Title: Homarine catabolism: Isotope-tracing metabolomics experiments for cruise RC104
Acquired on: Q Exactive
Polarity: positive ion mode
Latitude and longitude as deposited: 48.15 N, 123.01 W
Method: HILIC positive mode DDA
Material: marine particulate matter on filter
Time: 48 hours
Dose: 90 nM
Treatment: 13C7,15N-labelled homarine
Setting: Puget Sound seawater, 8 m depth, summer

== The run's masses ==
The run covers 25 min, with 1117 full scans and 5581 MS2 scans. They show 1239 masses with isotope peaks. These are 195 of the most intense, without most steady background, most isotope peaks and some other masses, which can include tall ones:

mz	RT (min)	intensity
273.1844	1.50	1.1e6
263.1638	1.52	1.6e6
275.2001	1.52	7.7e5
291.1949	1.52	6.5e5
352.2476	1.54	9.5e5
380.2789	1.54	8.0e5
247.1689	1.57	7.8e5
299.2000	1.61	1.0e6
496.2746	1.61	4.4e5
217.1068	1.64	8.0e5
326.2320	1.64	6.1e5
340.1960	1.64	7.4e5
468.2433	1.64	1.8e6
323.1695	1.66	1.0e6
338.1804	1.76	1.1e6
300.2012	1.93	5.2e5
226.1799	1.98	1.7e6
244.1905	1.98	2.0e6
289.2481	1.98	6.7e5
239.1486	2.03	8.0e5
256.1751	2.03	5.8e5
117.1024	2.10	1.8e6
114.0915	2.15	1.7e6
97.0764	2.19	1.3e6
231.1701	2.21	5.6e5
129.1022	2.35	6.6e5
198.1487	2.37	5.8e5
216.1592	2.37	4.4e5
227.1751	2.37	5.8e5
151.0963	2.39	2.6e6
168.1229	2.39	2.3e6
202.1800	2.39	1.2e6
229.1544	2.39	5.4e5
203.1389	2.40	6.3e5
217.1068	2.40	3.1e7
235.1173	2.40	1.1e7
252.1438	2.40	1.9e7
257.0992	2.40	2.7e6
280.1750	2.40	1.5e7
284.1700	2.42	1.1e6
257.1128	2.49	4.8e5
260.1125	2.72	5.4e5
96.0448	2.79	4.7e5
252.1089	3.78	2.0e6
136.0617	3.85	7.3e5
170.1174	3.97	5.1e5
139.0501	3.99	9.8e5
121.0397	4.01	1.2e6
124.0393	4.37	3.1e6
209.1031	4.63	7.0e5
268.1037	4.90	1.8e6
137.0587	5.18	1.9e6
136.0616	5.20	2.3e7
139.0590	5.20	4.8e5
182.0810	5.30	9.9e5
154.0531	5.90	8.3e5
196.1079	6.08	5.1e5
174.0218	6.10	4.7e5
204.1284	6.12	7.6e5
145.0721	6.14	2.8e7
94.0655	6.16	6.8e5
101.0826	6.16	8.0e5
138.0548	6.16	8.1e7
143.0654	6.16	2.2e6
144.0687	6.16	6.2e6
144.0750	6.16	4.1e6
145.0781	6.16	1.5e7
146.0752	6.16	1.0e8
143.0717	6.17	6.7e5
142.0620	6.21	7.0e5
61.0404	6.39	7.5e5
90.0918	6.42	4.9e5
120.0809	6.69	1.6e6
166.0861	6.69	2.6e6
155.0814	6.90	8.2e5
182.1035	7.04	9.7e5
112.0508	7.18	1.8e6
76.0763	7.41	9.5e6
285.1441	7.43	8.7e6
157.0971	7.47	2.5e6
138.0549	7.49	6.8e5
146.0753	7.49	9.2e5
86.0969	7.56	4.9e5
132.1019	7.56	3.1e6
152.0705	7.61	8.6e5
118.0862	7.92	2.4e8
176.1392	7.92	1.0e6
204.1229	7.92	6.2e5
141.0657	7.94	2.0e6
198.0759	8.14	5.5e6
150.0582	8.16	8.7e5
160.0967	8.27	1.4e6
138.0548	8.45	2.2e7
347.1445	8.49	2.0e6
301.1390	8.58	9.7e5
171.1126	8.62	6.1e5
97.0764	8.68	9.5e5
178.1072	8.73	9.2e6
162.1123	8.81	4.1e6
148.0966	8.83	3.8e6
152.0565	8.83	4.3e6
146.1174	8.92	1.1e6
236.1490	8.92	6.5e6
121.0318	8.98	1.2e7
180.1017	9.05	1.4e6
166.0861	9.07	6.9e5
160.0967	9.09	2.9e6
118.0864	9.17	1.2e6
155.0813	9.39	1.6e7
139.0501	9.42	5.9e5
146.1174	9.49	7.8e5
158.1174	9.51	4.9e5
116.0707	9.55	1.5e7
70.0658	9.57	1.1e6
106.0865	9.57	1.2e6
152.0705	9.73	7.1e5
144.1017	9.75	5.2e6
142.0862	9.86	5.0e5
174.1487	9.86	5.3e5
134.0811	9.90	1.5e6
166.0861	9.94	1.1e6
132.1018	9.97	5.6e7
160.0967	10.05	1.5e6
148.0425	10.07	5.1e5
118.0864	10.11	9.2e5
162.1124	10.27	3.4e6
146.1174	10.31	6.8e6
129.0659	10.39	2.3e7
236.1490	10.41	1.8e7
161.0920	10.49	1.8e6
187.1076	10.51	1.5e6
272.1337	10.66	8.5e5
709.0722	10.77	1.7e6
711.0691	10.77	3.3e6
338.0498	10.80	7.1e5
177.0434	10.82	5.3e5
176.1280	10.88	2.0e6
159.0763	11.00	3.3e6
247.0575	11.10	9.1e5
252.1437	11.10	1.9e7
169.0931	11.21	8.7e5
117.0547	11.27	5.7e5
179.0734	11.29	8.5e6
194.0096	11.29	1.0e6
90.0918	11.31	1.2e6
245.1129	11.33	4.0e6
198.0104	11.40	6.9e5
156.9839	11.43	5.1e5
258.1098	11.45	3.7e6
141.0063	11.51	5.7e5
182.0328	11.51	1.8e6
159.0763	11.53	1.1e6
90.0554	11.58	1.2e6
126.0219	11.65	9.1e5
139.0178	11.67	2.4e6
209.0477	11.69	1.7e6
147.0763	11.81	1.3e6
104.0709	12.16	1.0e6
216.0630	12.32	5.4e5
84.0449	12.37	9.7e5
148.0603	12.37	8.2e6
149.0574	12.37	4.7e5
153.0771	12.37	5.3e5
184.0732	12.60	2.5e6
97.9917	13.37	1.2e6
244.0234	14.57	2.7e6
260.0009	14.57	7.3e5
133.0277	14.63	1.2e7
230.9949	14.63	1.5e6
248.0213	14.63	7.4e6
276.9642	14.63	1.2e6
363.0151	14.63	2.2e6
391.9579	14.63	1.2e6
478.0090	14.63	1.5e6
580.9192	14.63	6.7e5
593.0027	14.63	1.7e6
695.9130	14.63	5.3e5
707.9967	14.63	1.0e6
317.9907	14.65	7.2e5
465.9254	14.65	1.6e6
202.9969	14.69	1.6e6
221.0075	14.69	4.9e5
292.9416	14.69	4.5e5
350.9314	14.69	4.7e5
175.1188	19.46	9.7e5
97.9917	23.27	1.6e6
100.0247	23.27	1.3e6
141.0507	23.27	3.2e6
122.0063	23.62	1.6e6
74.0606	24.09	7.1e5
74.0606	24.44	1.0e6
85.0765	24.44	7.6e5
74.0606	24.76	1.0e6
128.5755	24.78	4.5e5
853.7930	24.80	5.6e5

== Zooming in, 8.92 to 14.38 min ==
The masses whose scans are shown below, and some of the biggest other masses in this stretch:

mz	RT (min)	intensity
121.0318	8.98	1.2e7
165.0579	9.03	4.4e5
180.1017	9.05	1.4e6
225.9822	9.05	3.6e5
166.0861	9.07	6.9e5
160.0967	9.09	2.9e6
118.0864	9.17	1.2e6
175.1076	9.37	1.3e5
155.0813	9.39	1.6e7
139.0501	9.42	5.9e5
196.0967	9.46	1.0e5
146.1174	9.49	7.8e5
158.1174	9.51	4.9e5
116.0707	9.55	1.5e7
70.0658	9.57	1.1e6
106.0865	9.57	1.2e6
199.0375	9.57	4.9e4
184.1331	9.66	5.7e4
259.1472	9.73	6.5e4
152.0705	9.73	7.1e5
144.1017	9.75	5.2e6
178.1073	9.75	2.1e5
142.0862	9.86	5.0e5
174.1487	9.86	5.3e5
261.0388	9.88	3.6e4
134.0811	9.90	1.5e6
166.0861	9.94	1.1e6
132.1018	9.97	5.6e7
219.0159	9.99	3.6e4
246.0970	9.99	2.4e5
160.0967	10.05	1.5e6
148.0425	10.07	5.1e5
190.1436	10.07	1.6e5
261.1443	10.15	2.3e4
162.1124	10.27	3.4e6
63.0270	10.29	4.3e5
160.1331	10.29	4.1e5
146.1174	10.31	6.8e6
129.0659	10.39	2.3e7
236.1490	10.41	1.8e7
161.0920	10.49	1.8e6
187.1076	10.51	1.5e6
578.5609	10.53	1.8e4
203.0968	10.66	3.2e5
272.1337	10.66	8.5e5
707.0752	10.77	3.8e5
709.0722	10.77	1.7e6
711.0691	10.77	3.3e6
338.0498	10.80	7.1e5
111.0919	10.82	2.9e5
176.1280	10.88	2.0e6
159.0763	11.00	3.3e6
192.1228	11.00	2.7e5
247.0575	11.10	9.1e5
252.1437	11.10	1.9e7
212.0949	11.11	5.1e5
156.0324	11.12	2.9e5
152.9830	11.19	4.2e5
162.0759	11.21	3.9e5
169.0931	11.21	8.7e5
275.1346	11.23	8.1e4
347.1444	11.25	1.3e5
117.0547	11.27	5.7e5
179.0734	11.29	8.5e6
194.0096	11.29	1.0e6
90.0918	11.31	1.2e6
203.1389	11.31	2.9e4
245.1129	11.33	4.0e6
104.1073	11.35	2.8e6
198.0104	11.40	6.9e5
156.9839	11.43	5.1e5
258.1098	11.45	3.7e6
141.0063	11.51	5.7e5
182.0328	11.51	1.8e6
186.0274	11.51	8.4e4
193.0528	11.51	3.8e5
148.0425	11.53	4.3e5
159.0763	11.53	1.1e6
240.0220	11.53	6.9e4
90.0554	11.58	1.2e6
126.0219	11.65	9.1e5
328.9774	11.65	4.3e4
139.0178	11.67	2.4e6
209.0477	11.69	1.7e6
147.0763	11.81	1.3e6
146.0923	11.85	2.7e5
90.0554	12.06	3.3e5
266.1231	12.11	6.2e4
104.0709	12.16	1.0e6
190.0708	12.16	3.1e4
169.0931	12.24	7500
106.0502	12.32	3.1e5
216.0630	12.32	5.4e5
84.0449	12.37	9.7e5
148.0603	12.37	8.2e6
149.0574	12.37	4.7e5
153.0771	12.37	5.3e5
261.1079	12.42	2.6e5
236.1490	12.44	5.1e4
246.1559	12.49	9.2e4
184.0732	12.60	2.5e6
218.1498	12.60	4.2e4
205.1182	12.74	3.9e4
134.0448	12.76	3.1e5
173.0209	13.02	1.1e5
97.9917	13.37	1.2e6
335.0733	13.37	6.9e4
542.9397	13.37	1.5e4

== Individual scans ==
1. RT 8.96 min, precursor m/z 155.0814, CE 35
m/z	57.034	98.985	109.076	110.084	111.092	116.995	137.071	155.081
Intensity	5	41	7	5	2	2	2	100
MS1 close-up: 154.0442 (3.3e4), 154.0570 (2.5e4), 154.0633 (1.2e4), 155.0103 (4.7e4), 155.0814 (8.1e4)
C7H11N2O2+; most likely C7H10N2O2 as [M+H]+. No structure assigned.

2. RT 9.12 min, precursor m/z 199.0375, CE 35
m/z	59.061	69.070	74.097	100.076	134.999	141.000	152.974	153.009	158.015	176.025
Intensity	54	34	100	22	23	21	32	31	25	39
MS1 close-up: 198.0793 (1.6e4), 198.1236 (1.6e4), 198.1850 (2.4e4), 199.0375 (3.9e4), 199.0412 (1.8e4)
Formula: undetermined. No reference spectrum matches.

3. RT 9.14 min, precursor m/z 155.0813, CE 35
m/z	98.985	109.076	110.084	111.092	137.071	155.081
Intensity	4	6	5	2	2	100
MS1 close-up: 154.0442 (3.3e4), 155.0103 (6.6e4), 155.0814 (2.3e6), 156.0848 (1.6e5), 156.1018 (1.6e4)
C7H11N2O2+; most likely C7H10N2O2 as [M+H]+. No structure assigned.
Candidates for C7H10N2O2 [M+H]+, with the chance of each:
2-(3,5-dimethylimidazol-4-yl)acetic acid, Cc1ncn(C)c1CC(=O)O 10%
not listed 90%
Peaks:
m/z 109.076 C6H9N2+ (CH2O2 lost)
m/z 111.092 C6H11N2+ (CO2 lost)
m/z 137.071 C7H9N2O+ (H2O lost)
m/z 155.081 C7H11N2O2+ precursor

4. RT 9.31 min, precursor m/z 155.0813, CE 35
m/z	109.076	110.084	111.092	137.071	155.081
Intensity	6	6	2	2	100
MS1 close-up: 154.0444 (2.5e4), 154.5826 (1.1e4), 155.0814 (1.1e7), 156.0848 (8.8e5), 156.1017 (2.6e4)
Ion formula C7H11N2O2+; adduct and structure open.
Candidates for C7H10N2O2 [M+H]+, with the chance of each:
2-(3,5-dimethylimidazol-4-yl)acetic acid, Cc1ncn(C)c1CC(=O)O 9%
2-(2,3-dimethylimidazol-4-yl)acetic acid, Cc1ncc(CC(=O)O)n1C 3%
not listed 88%
Peaks:
m/z 109.076 C6H9N2+ (CH2O2 lost)
m/z 111.092 C6H11N2+ (CO2 lost)
m/z 137.071 C7H9N2O+ (H2O lost)
m/z 155.081 C7H11N2O2+ precursor

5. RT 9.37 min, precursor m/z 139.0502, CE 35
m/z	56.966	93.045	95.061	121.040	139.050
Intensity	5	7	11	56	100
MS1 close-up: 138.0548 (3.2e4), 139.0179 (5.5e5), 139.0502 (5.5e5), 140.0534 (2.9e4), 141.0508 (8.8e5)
[M+H]+ of Urocanic acid (C6H6N2O2); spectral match. O=C(O)C=Cc1c[nH]cn1.
Peaks:
m/z 93.045 C5H5N2+ (CH2O2 lost)
m/z 95.061 C5H7N2+ (CO2 lost)
m/z 121.040 C6H5N2O+ (H2O lost)
m/z 139.050 C6H7N2O2+ precursor

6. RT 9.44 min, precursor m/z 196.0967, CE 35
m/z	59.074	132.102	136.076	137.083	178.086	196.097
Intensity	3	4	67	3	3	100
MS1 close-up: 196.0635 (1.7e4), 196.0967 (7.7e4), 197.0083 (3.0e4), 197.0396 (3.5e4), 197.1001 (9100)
Ion formula C10H14NO3+; adduct and structure open.
Candidates for C10H13NO3 [M+H]+, with the chance of each:
3-(4-hydroxyanilino)butanoic acid, CC(CC(=O)O)Nc1ccc(O)cc1 12%
not listed 88%
Peaks:
m/z 136.076 C8H10NO+ (C2H4O2 lost)
m/z 178.086 C10H12NO2+ (H2O lost)
m/z 196.097 C10H14NO3+ precursor

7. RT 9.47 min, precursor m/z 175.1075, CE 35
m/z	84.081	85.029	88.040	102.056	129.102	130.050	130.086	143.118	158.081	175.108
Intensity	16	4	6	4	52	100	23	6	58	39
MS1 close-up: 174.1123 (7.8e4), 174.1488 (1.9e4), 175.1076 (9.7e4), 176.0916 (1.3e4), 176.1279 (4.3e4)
C7H15N2O3+; most likely C7H14N2O3 as [M+H]+. No structure assigned.
Candidates for C7H14N2O3 [M+H]+, with the chance of each:
5-amino-2-(dimethylamino)-5-oxopentanoic acid, CN(C)C(CCC(N)=O)C(=O)O 7%
Glutamine, N-ethyl-, CCNC(CCC(N)=O)C(=O)O 4%
Theanine, CCNC(=O)CCC(N)C(=O)O 3%
not listed 86%
Peaks:
m/z 84.081 C5H10N+ (C2H5NO3 lost)
m/z 85.029 C4H5O2+ (C3H10N2O lost)
m/z 88.040 C3H6NO2+ (C4H9NO lost)
m/z 102.056 C4H8NO2+ (C3H7NO lost)
m/z 129.102 C6H13N2O+ (CH2O2 lost)
m/z 130.050 C5H8NO3+ (C2H7N lost)
m/z 130.086 C6H12NO2+ (CH3NO lost)
m/z 158.081 C7H12NO3+ (NH3 lost)
m/z 175.108 C7H15N2O3+ precursor

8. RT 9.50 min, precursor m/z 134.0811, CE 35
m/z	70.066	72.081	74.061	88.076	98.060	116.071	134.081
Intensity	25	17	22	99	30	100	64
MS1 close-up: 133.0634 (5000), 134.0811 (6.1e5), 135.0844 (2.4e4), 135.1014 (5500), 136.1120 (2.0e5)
C5H12NO3+; most likely C5H11NO3 as [M+H]+. No structure assigned.
Candidates for C5H11NO3 [M+H]+, with the chance of each:
2-Amino-4-hydroxy-3-methylbutanoic acid, CC(CO)C(N)C(=O)O 6%
CC(C)(O)C(N)C(=O)O 6%
CCC(O)C(N)C(=O)O 4%
not listed 84%
Peaks:
m/z 70.066 C4H8N+ (CH2O2 + H2O lost)
m/z 72.081 C4H10N+ (CH2O3 lost)
m/z 74.061 C3H8NO+ (C2H4O2 lost)
m/z 88.076 C4H10NO+ (CH2O2 lost)
m/z 98.060 C5H8NO+ (2 H2O lost)
m/z 116.071 C5H10NO2+ (H2O lost)
m/z 134.081 C5H12NO3+ precursor

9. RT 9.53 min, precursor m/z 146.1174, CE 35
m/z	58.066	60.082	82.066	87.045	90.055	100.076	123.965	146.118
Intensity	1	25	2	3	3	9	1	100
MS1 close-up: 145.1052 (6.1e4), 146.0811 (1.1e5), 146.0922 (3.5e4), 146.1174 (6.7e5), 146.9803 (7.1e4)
Ion formula C7H16NO2+; adduct and structure open.
Candidates for C7H16NO2 [M]+, with the chance of each:
Acetylcholine, CC(=O)OCC[N+](C)(C)C 38%
Deoxycarnitine, C[N+](C)(C)CCCC(=O)O 13%
not listed 49%
Peaks:
m/z 58.066 C3H8N+ (C4H8O2 lost)
m/z 60.082 C3H10N+ (C4H6O2 lost)
m/z 82.066 C5H8N+
m/z 87.045 C4H7O2+ (C3H9N lost)
m/z 90.055 C3H8NO2+ (C4H8 lost)
m/z 100.076 C5H10NO+ (C2H6O lost)
m/z 146.118 C7H16NO2+ precursor

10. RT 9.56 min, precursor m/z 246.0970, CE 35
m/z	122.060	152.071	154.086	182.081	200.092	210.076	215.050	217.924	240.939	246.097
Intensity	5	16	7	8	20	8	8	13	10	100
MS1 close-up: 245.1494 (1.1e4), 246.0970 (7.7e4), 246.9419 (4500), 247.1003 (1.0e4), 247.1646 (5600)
C10H16NO6+; most likely C10H15NO6 as [M+H]+. No structure assigned. Class: Carboxylic acids and derivatives.
Candidates for C10H15NO6 [M+H]+, with the chance of each:
Mycosporine glycine, COC1=C(NCC(=O)O)CC(O)(CO)CC1=O 30%
not listed 70%
Peaks:
m/z 122.060 C7H8NO+
m/z 152.071 C8H10NO2+ (C2H6O4 lost)
m/z 154.086 C8H12NO2+ (C2H4O4 lost)
m/z 182.081 C9H12NO3+ (CH2O2 + H2O lost)
m/z 200.092 C9H14NO4+ (CH2O2 lost)
m/z 210.076 C10H12NO4+ (2 H2O lost)
m/z 246.097 C10H16NO6+ precursor

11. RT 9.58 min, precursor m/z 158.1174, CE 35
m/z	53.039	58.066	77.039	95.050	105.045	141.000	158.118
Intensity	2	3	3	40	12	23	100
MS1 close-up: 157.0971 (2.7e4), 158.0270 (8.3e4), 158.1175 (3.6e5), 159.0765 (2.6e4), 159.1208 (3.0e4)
Ion formula C8H16NO2+; adduct and structure open.
Peaks:
m/z 53.039 C4H5+
m/z 58.066 C3H8N+
m/z 77.039 C6H5+
m/z 95.050 C6H7O+
m/z 158.118 C8H16NO2+ precursor

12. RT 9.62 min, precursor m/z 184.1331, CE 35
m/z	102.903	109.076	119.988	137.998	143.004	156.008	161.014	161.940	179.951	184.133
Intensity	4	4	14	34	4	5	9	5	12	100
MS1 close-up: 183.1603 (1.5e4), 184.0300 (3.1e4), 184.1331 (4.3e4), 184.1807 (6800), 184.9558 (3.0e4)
Tentative composition C10H18NO2+. The spectrum may be mixed.

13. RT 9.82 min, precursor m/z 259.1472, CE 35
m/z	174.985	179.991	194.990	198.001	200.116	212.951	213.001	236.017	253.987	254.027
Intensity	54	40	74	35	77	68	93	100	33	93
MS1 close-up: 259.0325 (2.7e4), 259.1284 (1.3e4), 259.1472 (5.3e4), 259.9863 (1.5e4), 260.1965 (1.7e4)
Formula: undetermined. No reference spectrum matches.

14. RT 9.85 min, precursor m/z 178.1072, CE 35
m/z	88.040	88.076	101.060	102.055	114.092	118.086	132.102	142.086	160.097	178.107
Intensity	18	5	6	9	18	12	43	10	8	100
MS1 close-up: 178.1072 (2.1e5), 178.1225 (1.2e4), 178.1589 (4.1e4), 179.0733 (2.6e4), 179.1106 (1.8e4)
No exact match. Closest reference: a known compound, CC(O)CNC(CO)C(=O)O ([M+H]+ 164.0917), shifted by +14.0157 (+CH2). Likely C7H15NO4, observed as [M+H]+. The formula is firmer than the structure.
Peaks:
m/z 88.040 C3H6NO2+ (C4H10O2 lost)
m/z 102.055 C4H8NO2+ (C3H8O2 lost)
m/z 114.092 C6H12NO+ (CH2O2 + H2O lost)
m/z 118.086 C5H12NO2+ (C2H4O2 lost)
m/z 132.102 C6H14NO2+ (CH2O2 lost)
m/z 142.086 C7H12NO2+ (2 H2O lost)
m/z 160.097 C7H14NO3+ (H2O lost)
m/z 178.107 C7H16NO4+ precursor

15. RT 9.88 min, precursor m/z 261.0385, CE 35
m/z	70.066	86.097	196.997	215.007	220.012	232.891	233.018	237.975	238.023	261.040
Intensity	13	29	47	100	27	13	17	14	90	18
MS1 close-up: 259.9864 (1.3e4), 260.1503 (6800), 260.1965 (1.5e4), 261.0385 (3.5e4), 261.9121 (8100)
Low-mass fragments fit 70.066 C4H8N+. Formula: undetermined. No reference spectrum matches.

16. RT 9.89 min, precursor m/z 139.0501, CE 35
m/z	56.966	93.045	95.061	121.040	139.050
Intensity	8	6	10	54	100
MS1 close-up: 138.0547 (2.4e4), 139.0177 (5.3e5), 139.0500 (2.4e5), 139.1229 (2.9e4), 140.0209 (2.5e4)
Likely Urocanic acid, O=C(O)C=Cc1cnc[nH]1 (C6H6N2O2, [M+H]+). The spectrum may be mixed.
Candidates for C6H6N2O2 [M+H]+, with the chance of each:
Urocanic acid, O=C(O)C=Cc1cnc[nH]1 80%
not listed 20%
Peaks:
m/z 93.045 C5H5N2+ (CH2O2 lost)
m/z 95.061 C5H7N2+ (CO2 lost)
m/z 121.040 C6H5N2O+ (H2O lost)
m/z 139.050 C6H7N2O2+ precursor

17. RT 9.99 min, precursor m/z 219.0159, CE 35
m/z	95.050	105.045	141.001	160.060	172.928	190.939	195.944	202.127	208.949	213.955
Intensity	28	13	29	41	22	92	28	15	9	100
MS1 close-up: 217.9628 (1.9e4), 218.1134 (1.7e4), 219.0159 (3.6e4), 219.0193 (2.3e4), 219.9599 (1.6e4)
Low-mass fragments fit 105.045 C6H5N2+. Formula: undetermined. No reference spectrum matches.

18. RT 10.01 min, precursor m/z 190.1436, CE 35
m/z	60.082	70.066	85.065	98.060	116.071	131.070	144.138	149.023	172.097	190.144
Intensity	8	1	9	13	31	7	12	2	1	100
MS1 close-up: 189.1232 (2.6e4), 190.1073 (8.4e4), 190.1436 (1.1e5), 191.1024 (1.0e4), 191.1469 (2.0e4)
Ion formula C9H20NO3+; adduct and structure open.
Peaks:
m/z 60.082 C3H10N+
m/z 70.066 C4H8N+
m/z 85.065 C5H9O+
m/z 98.060 C5H8NO+
m/z 116.071 C5H10NO2+ (C4H10O lost)
m/z 131.070 C6H11O3+ (C3H9N lost)
m/z 144.138 C8H18NO+ (CH2O2 lost)
m/z 190.144 C9H20NO3+ precursor

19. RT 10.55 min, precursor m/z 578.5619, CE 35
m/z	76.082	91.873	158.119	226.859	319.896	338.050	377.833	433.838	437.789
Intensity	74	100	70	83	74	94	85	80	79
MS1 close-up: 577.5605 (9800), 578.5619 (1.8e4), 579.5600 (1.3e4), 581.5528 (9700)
Likely inorganic or metal-containing ion.

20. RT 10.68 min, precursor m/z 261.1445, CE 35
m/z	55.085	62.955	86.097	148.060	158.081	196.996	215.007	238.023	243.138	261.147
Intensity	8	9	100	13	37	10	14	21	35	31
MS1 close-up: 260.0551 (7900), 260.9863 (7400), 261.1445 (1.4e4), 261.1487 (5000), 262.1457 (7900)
Low-mass fragments fit 158.081 C7H12NO3+, 86.097 C5H12N+. Formula: undetermined. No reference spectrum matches.

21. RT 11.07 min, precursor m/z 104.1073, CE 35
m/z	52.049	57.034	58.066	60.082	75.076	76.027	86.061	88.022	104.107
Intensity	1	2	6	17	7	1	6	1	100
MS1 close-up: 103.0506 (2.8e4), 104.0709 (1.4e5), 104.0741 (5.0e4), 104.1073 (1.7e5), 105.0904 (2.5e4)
Likely Choline, C[N+](C)(C)CCO (C5H14NO, [M]+). A better scan would help confirm this. The spectrum may be mixed.
Candidates for C5H14NO [M]+, with the chance of each:
Choline, C[N+](C)(C)CCO 83%
not listed 17%
Peaks:
m/z 57.034 C3H5O+
m/z 58.066 C3H8N+ dimethyliminium
m/z 60.082 C3H10N+ protonated trimethylamine
m/z 104.107 C5H14NO+ precursor

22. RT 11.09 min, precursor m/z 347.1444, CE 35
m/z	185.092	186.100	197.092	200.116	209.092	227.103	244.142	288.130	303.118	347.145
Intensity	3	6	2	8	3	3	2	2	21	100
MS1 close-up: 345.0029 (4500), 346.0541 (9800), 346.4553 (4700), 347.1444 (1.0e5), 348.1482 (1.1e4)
Likely Porphyra-334, COC1=C(NC(C(=O)O)C(C)O)CC(O)(CO)CC1=NCC(=O)O (C14H22N2O8, [M+H]+).
Candidates for C14H22N2O8 [M+H]+, with the chance of each:
Porphyra-334, COC1=C(NC(C(=O)O)C(C)O)CC(O)(CO)CC1=NCC(=O)O 80%
not listed 20%
Peaks:
m/z 185.092 C8H13N2O3+
m/z 197.092 C9H13N2O3+
m/z 209.092 C10H13N2O3+
m/z 227.103 C10H15N2O4+
m/z 347.145 C14H23N2O8+ precursor

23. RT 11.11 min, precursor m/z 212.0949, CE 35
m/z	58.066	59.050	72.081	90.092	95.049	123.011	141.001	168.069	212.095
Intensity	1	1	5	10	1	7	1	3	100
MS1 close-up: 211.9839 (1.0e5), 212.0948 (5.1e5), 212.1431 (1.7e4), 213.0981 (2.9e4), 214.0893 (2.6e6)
Ion formula C7H18NO4S+; adduct and structure open.
Peaks:
m/z 58.066 C3H8N+
m/z 59.050 C3H7O+
m/z 72.081 C4H10N+
m/z 90.092 C4H12NO+
m/z 95.049 C6H7O+
m/z 123.011 C3H7O3S+ (C4H11NO lost)
m/z 168.069 C5H14NO3S+ (C2H4O lost)
m/z 212.095 C7H18NO4S+ precursor

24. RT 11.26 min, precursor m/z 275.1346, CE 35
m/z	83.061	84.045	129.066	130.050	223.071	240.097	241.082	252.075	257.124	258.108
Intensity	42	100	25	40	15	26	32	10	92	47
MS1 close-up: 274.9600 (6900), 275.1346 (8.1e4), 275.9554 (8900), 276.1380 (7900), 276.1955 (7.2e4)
Tentatively H-Gln-Gln-OH, NC(=O)CCC(N)C(=O)NC(CCC(N)=O)C(=O)O or a related isomer (C10H18N4O5, [M+H]+).
Candidates for C10H18N4O5 [M+H]+, with the chance of each:
H-Gln-Gln-OH, NC(=O)CCC(N)C(=O)NC(CCC(N)=O)C(=O)O 42%
not listed 58%
Peaks:
m/z 83.061 C4H7N2+
m/z 84.045 C4H6NO+
m/z 129.066 C5H9N2O2+
m/z 130.050 C5H8NO3+
m/z 257.124 C10H17N4O4+ (H2O lost)
m/z 258.108 C10H16N3O5+ (NH3 lost)

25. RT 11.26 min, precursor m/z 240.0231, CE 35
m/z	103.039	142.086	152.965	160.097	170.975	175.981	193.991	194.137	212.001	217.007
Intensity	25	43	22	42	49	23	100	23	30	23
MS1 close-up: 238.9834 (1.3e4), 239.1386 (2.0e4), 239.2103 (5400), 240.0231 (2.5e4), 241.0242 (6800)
Formula: undetermined. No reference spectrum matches.

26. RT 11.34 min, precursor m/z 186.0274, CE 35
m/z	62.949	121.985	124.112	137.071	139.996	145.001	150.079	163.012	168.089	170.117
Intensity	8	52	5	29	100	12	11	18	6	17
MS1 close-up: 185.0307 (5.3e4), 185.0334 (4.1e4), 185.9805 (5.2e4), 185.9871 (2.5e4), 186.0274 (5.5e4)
Formula: undetermined. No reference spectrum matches. The spectrum may be mixed.

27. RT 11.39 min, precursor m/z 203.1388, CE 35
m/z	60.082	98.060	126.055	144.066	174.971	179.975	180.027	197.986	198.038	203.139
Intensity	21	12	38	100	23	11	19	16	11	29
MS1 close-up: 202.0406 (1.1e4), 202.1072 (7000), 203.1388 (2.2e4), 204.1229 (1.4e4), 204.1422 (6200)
Losses from the precursor: C3H9N to 144.066. Low-mass fragments fit 144.066 C6H10NO3+, 98.060 C5H8NO+. Formula: undetermined. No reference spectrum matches.

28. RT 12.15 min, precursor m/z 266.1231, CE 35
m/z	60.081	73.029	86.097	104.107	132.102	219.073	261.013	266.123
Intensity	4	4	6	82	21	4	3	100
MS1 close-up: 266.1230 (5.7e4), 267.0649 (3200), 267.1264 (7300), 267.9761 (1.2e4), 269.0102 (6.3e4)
C10H20NO7+; most likely C10H20NO7 as [M]+. No structure assigned.
Candidates for C10H20NO7 [M]+, with the chance of each:
C[N+](C)(C)CCOC(=O)C(O)C(O)C(O)C(=O)O (in silico) 21%
not listed 79%
Peaks:
m/z 60.081 C3H10N+
m/z 73.029 C3H5O2+
m/z 86.097 C5H12N+
m/z 104.107 C5H14NO+
m/z 132.102 C6H14NO2+
m/z 266.123 C10H20NO7+ precursor

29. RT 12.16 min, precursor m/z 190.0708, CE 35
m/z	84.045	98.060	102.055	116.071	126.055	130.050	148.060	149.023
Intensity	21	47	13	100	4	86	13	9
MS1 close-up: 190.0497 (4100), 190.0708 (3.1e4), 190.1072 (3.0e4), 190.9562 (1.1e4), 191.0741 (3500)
Likely N-acetyl-dl-glutamic acid, CC(=O)NC(CCC(=O)O)C(=O)O (C7H11NO5, [M+H]+). A better scan would help confirm this. The spectrum may be mixed.
Candidates for C7H11NO5 [M+H]+, with the chance of each:
N-acetyl-dl-glutamic acid, CC(=O)NC(CCC(=O)O)C(=O)O 85%
not listed 15%
Peaks:
m/z 84.045 C4H6NO+
m/z 98.060 C5H8NO+ (C2H4O4 lost)
m/z 102.055 C4H8NO2+ (C3H4O3 lost)
m/z 116.071 C5H10NO2+ (C2H2O3 lost)
m/z 126.055 C6H8NO2+ (CH2O2 + H2O lost)
m/z 130.050 C5H8NO3+ (C2H4O2 lost)
m/z 148.060 C5H10NO4+ (C2H2O lost)

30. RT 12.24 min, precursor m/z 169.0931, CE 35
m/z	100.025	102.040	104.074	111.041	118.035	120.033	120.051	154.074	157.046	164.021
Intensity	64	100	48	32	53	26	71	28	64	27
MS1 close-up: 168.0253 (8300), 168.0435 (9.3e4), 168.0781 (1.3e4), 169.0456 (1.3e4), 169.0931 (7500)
Formula: undetermined. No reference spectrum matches. The spectrum may be mixed.

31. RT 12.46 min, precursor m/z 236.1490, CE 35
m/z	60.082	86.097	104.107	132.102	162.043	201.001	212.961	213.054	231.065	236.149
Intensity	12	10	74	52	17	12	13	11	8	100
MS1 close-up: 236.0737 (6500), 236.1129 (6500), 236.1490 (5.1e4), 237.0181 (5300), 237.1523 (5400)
Losses from the precursor: C5H8O4 to 104.107. Low-mass fragments fit 132.102 C6H14NO2+, 104.107 C5H14NO+, 86.097 C5H12N+. Candidate ion formulas, none certain: C10H22NO5+, score 0.59. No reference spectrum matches.

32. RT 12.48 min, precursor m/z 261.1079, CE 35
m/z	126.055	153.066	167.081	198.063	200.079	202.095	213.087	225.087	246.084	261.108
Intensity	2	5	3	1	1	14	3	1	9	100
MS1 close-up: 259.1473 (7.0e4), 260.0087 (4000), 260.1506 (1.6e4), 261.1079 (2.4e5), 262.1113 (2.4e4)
C10H17N2O6+; most likely C10H16N2O6 as [M+H]+. No structure assigned.
Candidates for C10H16N2O6 [M+H]+, with the chance of each:
COC1=C(N)CC(O)(CO)C(O)C1=NCC(=O)O (in silico) 12%
COC1=C(N)C(O)C(O)(CO)CC1=NCC(=O)O (in silico) 7%
not listed 81%
Peaks:
m/z 126.055 C6H8NO2+
m/z 153.066 C7H9N2O2+
m/z 167.081 C8H11N2O2+ (C2H6O4 lost)
m/z 213.087 C9H13N2O4+ (CH4O2 lost)
m/z 225.087 C10H13N2O4+ (2 H2O lost)
m/z 246.084 C9H14N2O6+•
m/z 261.108 C10H17N2O6+ precursor

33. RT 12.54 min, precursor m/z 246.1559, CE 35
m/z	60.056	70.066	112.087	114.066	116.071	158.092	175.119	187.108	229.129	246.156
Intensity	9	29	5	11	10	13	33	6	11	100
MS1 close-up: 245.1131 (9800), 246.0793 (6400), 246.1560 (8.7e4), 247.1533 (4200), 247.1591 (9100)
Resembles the [M+H]+ spectrum of 2-(2-amino-5-carbamimidamidopentanamido)-3-methylpentanoic acid (CCC(C)C(NC(=O)C(N)CCCN=C(N)N)C(=O)O, m/z 288.2030); the precursor differs by -C3H6. Ion C9H20N5O3+, neutral C9H19N5O3. The formula is firmer than the structure.
Peaks:
m/z 70.066 C4H8N+
m/z 112.087 C5H10N3+
m/z 114.066 C4H8N3O+
m/z 116.071 C5H10NO2+
m/z 158.092 C6H12N3O2+ (C3H8N2O lost)
m/z 175.119 C6H15N4O2+ (C3H5NO lost)
m/z 187.108 C8H15N2O3+ (CH5N3 lost)
m/z 229.129 C9H17N4O3+ (NH3 lost)
m/z 246.156 C9H20N5O3+ precursor

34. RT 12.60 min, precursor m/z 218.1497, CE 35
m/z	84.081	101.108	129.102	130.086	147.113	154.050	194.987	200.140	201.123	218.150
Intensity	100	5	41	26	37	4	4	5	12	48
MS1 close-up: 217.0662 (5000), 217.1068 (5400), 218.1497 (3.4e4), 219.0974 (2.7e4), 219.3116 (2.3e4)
Ion formula C9H20N3O3+; adduct and structure open.
Peaks:
m/z 84.081 C5H10N+
m/z 101.108 C5H13N2+
m/z 129.102 C6H13N2O+ (C3H7NO2 lost)
m/z 130.086 C6H12NO2+ (C3H8N2O lost)
m/z 147.113 C6H15N2O2+ (C3H5NO lost)
m/z 200.140 C9H18N3O2+ (H2O lost)
m/z 201.123 C9H17N2O3+ (NH3 lost)
m/z 218.150 C9H20N3O3+ precursor

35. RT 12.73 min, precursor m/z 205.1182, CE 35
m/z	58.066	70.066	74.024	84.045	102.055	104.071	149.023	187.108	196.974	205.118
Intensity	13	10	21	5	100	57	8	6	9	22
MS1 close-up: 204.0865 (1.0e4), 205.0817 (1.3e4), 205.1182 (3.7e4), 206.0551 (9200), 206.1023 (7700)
Ion formula C8H17N2O4+; adduct and structure open.
Peaks:
m/z 58.066 C3H8N+
m/z 70.066 C4H8N+
m/z 74.024 C2H4NO2+
m/z 84.045 C4H6NO+
m/z 102.055 C4H8NO2+
m/z 104.071 C4H10NO2+
m/z 187.108 C8H15N2O3+ (H2O lost)
m/z 205.118 C8H17N2O4+ precursor

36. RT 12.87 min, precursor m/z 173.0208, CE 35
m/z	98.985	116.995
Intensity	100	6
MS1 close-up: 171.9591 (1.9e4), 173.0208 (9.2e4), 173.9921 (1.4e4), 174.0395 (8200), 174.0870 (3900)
C3H10O6P+; most likely C3H9O6P as [M+H]+. No structure assigned.
Candidates for C3H9O6P [M+H]+, with the chance of each:
Glycerol 3-phosphate, O=P(O)(O)OCC(O)CO 31%
Glycerol 2-phosphate, O=P(O)(O)OC(CO)CO 13%
not listed 56%
Peaks:
m/z 98.985 H4O4P+ (C3H6O2 lost)
m/z 116.995 H6O5P+ (C3H4O lost)

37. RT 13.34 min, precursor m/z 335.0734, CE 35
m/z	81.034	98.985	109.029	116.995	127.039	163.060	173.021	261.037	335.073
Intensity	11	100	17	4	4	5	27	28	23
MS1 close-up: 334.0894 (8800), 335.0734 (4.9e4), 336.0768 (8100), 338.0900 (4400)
C9H20O11P+; most likely C9H19O11P as [M+H]+. No structure assigned.
Candidates for C9H19O11P [M+H]+, with the chance of each:
Glycerylphosphoinositol, O=P(O)(OCC(O)CO)OC1C(O)C(O)C(O)C(O)C1O 39%
O=P(O)(OCC(O)CO)OC1OC(CO)C(O)C(O)C1O 4%
O=P(O)(OC(CO)CO)OC1C(O)C(O)C(O)C(O)C1O (in silico) 3%
not listed 54%
Peaks:
m/z 81.034 C5H5O+
m/z 98.985 H4O4P+
m/z 109.029 C6H5O2+
m/z 127.039 C6H7O3+
m/z 163.060 C6H11O5+
m/z 173.021 C3H10O6P+
m/z 261.037 C6H14O9P+ (C3H6O2 lost)
m/z 335.073 C9H20O11P+ precursor

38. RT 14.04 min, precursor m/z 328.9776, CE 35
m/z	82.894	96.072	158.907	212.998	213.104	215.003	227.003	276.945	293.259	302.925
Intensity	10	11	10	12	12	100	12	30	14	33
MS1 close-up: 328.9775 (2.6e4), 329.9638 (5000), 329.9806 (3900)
Likely inorganic or metal-containing ion. A better scan would help confirm this.

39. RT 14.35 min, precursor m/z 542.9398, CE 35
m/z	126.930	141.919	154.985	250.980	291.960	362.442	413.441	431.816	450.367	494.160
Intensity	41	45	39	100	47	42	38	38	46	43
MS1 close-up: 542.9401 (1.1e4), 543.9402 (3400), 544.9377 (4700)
Likely inorganic or metal-containing ion.

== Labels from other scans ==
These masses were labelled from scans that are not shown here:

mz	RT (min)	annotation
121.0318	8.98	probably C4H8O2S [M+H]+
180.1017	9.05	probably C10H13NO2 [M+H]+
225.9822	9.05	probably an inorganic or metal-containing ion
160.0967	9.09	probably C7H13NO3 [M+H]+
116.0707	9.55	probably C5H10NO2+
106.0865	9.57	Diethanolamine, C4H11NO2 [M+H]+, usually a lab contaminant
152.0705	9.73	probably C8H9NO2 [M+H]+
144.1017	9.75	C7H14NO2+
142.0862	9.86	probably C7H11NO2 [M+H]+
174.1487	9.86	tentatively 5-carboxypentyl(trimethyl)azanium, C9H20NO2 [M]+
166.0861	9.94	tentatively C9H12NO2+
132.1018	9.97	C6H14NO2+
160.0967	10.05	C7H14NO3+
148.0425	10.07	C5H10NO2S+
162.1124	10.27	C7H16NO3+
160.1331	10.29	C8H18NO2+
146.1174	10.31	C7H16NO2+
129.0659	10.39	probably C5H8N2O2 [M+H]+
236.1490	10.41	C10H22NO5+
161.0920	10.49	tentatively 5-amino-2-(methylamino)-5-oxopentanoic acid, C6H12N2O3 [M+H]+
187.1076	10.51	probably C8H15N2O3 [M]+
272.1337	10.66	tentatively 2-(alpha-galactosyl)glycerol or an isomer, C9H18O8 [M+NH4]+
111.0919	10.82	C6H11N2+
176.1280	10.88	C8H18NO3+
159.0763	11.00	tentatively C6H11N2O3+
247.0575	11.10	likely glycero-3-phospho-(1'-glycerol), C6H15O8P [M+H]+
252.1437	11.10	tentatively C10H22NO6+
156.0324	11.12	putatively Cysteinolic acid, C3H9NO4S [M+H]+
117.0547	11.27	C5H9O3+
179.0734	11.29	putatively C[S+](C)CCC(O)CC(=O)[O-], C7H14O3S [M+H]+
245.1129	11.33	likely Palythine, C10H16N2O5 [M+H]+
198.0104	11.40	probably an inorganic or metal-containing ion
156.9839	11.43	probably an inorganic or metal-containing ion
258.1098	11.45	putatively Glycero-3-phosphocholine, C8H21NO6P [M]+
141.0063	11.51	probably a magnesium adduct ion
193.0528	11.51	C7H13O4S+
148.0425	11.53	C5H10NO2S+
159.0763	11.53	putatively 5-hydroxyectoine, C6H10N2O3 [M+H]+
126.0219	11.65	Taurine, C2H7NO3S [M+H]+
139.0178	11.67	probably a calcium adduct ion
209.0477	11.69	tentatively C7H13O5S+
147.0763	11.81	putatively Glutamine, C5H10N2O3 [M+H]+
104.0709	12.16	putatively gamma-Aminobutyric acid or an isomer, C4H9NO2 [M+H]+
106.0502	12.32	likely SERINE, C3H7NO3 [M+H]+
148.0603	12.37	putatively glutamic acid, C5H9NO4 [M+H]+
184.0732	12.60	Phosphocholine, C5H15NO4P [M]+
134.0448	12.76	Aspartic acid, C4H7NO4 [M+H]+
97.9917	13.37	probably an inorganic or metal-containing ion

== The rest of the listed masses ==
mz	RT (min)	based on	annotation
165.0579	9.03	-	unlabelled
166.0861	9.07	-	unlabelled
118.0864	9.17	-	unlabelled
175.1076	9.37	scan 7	probably C7H14N2O3 [M+H]+
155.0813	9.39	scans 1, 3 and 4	probably C7H10N2O2 [M+H]+
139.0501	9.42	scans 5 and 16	putatively Urocanic acid, C6H6N2O2 [M+H]+
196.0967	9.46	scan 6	C10H14NO3+
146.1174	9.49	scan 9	C7H16NO2+
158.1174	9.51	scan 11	C8H16NO2+
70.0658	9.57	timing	probably [M+H-2H2O]+ of the molecule that gives 106.0865 (Diethanolamine), usually a lab contaminant
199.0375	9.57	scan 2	unlabelled
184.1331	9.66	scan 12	tentatively C10H18NO2+ (the spectrum may be mixed)
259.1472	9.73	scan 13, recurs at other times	unlabelled (perhaps background, or a peak's tail)
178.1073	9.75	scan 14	probably C7H15NO4 [M+H]+
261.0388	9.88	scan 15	unlabelled
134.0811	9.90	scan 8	probably C5H11NO3 [M+H]+
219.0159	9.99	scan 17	unlabelled
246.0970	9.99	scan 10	probably C10H15NO6 [M+H]+
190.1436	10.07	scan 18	C9H20NO3+
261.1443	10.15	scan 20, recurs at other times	unlabelled (perhaps background, or a peak's tail)
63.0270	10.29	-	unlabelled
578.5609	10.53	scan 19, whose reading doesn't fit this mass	unlabelled
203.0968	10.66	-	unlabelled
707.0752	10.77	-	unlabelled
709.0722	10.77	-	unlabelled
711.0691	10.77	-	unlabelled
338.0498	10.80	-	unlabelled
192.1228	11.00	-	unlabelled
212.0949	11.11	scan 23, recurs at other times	C7H18NO4S+ (perhaps background, or a peak's tail)
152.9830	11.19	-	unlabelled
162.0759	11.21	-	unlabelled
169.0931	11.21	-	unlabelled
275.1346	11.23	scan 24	tentatively H-Gln-Gln-OH or an isomer, C10H18N4O5 [M+H]+
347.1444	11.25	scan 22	likely Porphyra-334, C14H22N2O8 [M+H]+
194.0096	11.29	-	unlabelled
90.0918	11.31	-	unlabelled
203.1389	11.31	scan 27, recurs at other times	unlabelled (perhaps background, or a peak's tail)
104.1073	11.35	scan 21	likely Choline, C5H14NO [M]+ (the spectrum may be mixed)
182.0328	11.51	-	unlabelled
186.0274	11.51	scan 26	unlabelled
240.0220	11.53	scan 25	unlabelled
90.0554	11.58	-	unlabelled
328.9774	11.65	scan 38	probably an inorganic or metal-containing ion
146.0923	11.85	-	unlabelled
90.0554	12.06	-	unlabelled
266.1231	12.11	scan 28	probably C10H20NO7 [M]+
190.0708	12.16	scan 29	likely N-acetyl-dl-glutamic acid, C7H11NO5 [M+H]+ (the spectrum may be mixed)
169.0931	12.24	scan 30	unlabelled
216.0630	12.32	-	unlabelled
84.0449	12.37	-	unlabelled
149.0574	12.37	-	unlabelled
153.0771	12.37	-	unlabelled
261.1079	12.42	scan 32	probably C10H16N2O6 [M+H]+
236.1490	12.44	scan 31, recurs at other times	unlabelled (perhaps background, or a peak's tail)
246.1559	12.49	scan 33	probably C9H19N5O3 [M+H]+
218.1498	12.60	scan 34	C9H20N3O3+
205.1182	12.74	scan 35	C8H17N2O4+
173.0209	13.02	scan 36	probably C3H9O6P [M+H]+
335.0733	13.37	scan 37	probably C9H19O11P [M+H]+
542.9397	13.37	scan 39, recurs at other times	probably an inorganic or metal-containing ion (perhaps background, or a peak's tail)

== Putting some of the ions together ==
- At 9.57 min, 2 masses probably come from one molecule, Diethanolamine (C4H11NO2), usually a lab contaminant: 106.0865 [M+H]+ and 70.0658 [M+H-2H2O]+.